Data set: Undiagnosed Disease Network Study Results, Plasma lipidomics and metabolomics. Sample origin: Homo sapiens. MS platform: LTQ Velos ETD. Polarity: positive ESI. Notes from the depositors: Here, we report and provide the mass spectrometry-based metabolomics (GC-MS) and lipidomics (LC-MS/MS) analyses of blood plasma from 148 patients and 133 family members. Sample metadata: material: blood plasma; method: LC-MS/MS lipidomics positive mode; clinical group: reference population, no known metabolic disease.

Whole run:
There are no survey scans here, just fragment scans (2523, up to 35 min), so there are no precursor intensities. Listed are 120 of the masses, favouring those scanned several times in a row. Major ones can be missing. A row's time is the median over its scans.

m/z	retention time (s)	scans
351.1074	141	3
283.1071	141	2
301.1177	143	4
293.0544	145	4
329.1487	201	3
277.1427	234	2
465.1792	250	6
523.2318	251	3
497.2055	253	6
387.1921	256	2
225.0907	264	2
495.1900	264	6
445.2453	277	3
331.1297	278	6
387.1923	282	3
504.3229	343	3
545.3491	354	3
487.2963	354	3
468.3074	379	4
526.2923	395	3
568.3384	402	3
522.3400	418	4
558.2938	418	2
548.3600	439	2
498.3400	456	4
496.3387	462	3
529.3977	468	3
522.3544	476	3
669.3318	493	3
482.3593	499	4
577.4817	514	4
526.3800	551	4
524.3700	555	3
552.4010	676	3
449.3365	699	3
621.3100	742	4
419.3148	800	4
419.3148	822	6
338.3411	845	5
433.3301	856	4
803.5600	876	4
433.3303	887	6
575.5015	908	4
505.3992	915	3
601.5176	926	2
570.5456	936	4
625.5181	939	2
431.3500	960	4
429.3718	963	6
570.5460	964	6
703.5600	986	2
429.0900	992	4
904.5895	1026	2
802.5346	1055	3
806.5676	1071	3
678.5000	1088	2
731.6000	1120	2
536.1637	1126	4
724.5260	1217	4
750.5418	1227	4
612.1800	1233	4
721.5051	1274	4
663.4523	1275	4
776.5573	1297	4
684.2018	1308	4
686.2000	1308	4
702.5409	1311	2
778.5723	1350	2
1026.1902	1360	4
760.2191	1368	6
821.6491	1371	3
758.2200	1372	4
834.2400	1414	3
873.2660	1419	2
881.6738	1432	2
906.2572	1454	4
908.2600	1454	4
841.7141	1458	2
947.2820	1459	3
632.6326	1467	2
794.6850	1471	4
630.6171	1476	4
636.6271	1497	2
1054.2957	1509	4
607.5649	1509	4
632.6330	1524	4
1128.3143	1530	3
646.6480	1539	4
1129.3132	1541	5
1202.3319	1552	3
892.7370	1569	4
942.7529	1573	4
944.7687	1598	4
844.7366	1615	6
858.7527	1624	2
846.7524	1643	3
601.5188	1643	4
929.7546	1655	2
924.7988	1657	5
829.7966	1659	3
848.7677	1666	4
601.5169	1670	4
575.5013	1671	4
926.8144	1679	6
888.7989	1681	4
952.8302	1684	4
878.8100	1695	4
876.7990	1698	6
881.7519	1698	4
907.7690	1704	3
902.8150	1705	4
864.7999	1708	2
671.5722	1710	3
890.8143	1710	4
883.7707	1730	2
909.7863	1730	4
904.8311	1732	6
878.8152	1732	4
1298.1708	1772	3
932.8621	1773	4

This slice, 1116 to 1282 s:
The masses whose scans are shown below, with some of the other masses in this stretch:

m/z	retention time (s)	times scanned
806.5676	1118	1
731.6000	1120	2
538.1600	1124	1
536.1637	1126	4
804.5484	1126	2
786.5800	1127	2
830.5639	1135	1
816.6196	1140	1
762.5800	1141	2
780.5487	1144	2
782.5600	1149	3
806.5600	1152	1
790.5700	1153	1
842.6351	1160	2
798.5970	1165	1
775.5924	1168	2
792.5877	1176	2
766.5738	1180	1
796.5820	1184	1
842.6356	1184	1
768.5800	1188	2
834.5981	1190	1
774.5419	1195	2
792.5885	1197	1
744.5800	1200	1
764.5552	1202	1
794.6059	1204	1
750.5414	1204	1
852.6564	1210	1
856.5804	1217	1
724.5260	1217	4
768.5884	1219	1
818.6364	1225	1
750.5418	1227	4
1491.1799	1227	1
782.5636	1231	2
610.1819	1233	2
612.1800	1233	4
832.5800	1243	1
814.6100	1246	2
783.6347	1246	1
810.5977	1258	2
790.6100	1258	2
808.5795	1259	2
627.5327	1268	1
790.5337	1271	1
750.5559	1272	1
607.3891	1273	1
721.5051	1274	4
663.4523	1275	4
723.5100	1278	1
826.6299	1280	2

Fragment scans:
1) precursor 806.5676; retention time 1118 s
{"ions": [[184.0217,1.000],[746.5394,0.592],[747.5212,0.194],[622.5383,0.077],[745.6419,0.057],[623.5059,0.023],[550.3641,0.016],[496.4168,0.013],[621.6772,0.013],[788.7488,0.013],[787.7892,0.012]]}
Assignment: Ion formula probably C46H81NO8P+. A better scan would help confirm this.

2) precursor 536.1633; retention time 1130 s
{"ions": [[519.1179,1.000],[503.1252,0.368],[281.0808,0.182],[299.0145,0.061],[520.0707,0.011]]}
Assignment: Reads as siloxane background ion. A better scan would help confirm this.

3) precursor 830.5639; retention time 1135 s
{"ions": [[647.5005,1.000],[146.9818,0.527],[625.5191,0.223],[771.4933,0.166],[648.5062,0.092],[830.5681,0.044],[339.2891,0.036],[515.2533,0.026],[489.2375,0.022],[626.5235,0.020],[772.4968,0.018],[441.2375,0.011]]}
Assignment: C46H82NNaO8P+; most likely C46H82NO8P as [M+Na]+. No structure assigned. Class: Glycerophospholipids.
Peaks: m/z 830.5681 precursor; m/z 771.4933 C43H73NaO8P+ loss of C3H9N; m/z 625.5191 C41H69O4+; m/z 146.9818 C2H5NaO4P+

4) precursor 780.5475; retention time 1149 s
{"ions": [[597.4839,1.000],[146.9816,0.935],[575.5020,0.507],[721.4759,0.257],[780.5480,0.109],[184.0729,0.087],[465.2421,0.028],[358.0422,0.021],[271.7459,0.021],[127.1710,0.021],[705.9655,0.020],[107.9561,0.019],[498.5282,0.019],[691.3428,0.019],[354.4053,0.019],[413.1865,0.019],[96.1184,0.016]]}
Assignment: C42H80NNaO8P+; most likely C42H80NO8P as [M+Na]+. No structure assigned. Class: Glycerophospholipids.
Peaks: m/z 780.5480 precursor; m/z 721.4759 C39H71NaO8P+ loss of C3H9N; m/z 146.9816 C2H5NaO4P+

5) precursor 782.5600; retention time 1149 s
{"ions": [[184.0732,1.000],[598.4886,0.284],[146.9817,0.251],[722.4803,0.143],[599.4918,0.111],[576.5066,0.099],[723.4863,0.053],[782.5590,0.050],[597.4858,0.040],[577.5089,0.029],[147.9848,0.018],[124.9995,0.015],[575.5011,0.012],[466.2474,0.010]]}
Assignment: Ion formula probably C42H80NNaO8P+. The selected precursor is its M+2 isotope peak.

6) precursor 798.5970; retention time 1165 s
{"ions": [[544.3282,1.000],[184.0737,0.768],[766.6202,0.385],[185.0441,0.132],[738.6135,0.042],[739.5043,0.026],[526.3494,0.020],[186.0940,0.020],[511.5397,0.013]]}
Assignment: Ion formula probably C45H85NO8P+.

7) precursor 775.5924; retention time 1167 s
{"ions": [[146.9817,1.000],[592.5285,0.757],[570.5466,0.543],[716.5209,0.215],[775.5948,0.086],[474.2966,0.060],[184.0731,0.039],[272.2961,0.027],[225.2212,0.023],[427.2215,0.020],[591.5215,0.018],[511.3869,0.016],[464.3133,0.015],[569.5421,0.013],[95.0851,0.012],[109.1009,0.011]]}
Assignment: Ion formula probably C42H84N2O8P+. A better scan would help confirm this.
Peaks: m/z 775.5948 precursor; m/z 716.5209 C39H75NO8P+ loss of C3H9N; m/z 592.5285 C37H70NO4+ loss of C5H14NO4P; m/z 570.5466 C35H72NO4+; m/z 474.2966 C24H45NO6P+

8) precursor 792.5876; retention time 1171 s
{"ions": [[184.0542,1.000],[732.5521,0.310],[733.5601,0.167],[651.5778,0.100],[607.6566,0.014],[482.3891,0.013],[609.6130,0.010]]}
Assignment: Ion formula probably C46H83NO7P+. A better scan would help confirm this. Much of the strong signal is not assigned to this ion.

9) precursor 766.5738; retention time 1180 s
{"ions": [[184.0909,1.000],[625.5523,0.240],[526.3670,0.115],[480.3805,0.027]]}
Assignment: Ion formula probably C44H81NO7P+. Much of the strong signal is not assigned to this ion.

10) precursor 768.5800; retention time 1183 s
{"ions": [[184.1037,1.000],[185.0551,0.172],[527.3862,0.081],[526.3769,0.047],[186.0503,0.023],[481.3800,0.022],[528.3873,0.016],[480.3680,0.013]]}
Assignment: Ion formula probably C44H81NO7P+. The selected precursor is its M+2 isotope peak.

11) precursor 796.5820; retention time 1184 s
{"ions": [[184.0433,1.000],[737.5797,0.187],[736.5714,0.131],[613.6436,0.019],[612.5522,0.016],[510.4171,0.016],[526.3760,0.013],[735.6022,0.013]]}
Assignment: Ion formula probably C45H83NO8P+. A better scan would help confirm this.

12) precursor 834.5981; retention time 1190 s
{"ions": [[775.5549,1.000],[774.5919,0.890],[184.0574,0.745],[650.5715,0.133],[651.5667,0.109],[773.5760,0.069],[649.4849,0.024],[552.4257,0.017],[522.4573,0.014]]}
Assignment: Ion formula probably C48H85NO8P+. A better scan would help confirm this.

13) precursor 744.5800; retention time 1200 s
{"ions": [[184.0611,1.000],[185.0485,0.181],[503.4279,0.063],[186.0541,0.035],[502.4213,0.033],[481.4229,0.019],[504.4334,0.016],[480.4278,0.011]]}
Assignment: A weak lead: PC O-34:3, C42H80NO7P, [M+H]+. The selected precursor is its M+2 isotope peak.

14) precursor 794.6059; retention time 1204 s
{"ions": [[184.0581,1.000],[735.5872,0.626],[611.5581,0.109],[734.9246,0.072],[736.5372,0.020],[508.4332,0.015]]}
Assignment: Ion formula probably C46H85NO7P+. A better scan would help confirm this.

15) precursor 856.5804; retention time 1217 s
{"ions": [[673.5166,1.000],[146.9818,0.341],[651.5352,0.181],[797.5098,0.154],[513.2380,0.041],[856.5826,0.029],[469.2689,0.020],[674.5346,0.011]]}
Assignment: A weak lead: PC 40:6, C48H84NO8P, [M+Na]+.
Peaks: m/z 856.5826 precursor; m/z 797.5098 C45H75NaO8P+ loss of C3H9N; m/z 651.5352 C43H71O4+; m/z 513.2380 C27H39NaO6P+; m/z 146.9818 C2H5NaO4P+

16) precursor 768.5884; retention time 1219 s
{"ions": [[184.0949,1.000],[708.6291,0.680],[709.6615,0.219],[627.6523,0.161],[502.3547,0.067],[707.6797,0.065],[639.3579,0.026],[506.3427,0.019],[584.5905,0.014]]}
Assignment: Ion formula probably C44H83NO7P+. A better scan would help confirm this. Much of the strong signal is not assigned to this ion.

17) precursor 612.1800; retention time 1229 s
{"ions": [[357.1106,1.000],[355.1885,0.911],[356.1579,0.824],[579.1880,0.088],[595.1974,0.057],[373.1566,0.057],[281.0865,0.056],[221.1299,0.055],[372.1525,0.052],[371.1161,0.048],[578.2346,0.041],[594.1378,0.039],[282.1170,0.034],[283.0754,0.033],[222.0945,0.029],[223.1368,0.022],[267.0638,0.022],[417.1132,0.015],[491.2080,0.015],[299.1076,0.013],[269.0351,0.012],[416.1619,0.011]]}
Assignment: Reads as siloxane background ion. A better scan would help confirm this.

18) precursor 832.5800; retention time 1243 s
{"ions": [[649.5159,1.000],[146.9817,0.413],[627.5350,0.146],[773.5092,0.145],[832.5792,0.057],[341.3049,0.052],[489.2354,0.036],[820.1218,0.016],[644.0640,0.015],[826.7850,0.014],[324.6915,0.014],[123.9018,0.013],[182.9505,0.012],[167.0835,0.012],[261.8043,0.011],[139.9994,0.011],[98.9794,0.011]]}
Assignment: A weak lead: PC 38:4, C46H84NO8P, [M+Na]+.
Peaks: m/z 832.5792 precursor; m/z 773.5092 C43H75NaO8P+ loss of C3H9N; m/z 627.5350 C41H71O4+; m/z 341.3049 C21H41O3+; m/z 146.9817 C2H5NaO4P+

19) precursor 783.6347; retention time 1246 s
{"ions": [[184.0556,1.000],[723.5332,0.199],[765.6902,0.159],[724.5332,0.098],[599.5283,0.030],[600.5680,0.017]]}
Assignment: Ion formula probably C45H88N2O6P+. A better scan would help confirm this. Much of the strong signal is not assigned to this ion.

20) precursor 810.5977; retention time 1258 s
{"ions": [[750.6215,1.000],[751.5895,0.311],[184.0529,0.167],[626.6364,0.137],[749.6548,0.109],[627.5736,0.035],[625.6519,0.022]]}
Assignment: Ion formula probably C46H85NO8P+. A better scan would help confirm this.

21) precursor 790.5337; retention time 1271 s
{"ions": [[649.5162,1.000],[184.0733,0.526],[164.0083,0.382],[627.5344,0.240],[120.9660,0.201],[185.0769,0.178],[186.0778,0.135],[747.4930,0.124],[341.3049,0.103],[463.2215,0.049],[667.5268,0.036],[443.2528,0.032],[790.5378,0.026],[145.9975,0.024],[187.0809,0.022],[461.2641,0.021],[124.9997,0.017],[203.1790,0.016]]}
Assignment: Ion formula probably C43H78NNaO8P+. Class: Glycerophospholipids. A better scan would help confirm this.
Peaks: m/z 790.5378 precursor; m/z 747.4930 C41H73NaO8P+ loss of C2H5N; m/z 627.5344 C41H71O4+ loss of C2H7NNaO4P; m/z 463.2215 C23H37NaO6P+; m/z 341.3049 C21H41O3+; m/z 164.0083 C2H8NNaO4P+

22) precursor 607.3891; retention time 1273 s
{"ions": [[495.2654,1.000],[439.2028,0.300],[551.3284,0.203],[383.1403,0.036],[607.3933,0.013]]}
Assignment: C38H56O4P+; most likely C38H55O4P as [M+H]+. No structure assigned. Class: Organic phosphoric acids and derivatives.
Peaks: m/z 607.3933 precursor; m/z 551.3284 C34H48O4P+ loss of C4H8; m/z 495.2654 C30H40O4P+ loss of C8H16; m/z 439.2028 C26H32O4P+ loss of C12H24
Chance of each structure for C38H55O4P [M+H]+: CC(C)(C)c1ccc(OP(=O)(Oc2ccc(C(C)(C)C)cc2C(C)(C)C)Oc2ccc(C(C)(C)C)cc2C(C)(C)C)cc1 (in silico) (0.16); (2-tert-butylphenyl) bis(2,4-ditert-butylphenyl) phosphate, CC(C)(C)c1ccc(OP(=O)(Oc2ccccc2C(C)(C)C)Oc2ccc(C(C)(C)C)cc2C(C)(C)C)c(C(C)(C)C)c1 (0.04); something else (0.80)

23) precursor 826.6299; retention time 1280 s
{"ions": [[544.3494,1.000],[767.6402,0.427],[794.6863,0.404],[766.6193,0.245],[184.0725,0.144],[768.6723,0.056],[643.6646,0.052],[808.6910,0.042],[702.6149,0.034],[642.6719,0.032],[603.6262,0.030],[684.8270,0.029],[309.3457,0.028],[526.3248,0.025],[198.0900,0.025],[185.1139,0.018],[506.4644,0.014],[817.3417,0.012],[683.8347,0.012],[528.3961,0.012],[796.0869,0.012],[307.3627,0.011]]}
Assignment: Ion formula probably C47H89NO8P+.

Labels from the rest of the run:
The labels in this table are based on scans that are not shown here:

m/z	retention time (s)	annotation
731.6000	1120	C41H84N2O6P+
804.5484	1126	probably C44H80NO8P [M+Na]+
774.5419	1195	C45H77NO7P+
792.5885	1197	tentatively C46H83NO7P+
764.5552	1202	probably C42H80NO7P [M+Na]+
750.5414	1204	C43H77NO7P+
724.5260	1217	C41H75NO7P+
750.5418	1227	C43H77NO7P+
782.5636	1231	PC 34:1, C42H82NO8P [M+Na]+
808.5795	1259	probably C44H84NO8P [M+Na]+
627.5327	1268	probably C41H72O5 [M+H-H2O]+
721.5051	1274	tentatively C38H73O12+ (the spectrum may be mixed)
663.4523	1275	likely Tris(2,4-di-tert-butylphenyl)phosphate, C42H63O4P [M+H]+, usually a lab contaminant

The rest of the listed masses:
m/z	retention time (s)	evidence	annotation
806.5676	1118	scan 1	tentatively C46H81NO8P+
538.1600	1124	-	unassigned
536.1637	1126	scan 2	probably a siloxane background ion
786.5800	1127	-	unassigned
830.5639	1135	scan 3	probably C46H82NO8P [M+Na]+
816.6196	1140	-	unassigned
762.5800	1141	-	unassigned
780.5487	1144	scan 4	probably C42H80NO8P [M+Na]+
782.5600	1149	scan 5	perhaps an isotope peak of C42H80NNaO8P+
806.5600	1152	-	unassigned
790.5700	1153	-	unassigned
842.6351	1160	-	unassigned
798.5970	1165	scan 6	tentatively C45H85NO8P+
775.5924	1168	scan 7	tentatively C42H84N2O8P+
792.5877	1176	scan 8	tentatively C46H83NO7P+ (the spectrum may be mixed)
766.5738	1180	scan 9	tentatively C44H81NO7P+ (the spectrum may be mixed)
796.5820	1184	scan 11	tentatively C45H83NO8P+
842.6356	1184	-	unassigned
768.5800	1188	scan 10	perhaps an isotope peak of C44H81NO7P+
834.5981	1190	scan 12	tentatively C48H85NO8P+
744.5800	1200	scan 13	perhaps an isotope peak of C42H81NO7P+
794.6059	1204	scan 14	tentatively C46H85NO7P+
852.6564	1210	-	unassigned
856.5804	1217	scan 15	tentatively PC 40:6, C48H84NO8P [M+Na]+
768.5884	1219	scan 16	tentatively C44H83NO7P+ (the spectrum may be mixed)
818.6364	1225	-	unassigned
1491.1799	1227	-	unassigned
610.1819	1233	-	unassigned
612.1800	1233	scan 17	probably a siloxane background ion
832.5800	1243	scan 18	tentatively PC 38:4, C46H84NO8P [M+Na]+
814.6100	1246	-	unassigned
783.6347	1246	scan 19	tentatively C45H88N2O6P+ (the spectrum may be mixed)
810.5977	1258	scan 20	tentatively C46H85NO8P+
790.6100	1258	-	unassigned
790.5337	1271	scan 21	tentatively C43H78NNaO8P+
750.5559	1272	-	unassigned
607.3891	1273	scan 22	probably C38H55O4P [M+H]+
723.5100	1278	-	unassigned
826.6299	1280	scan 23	tentatively C47H89NO8P+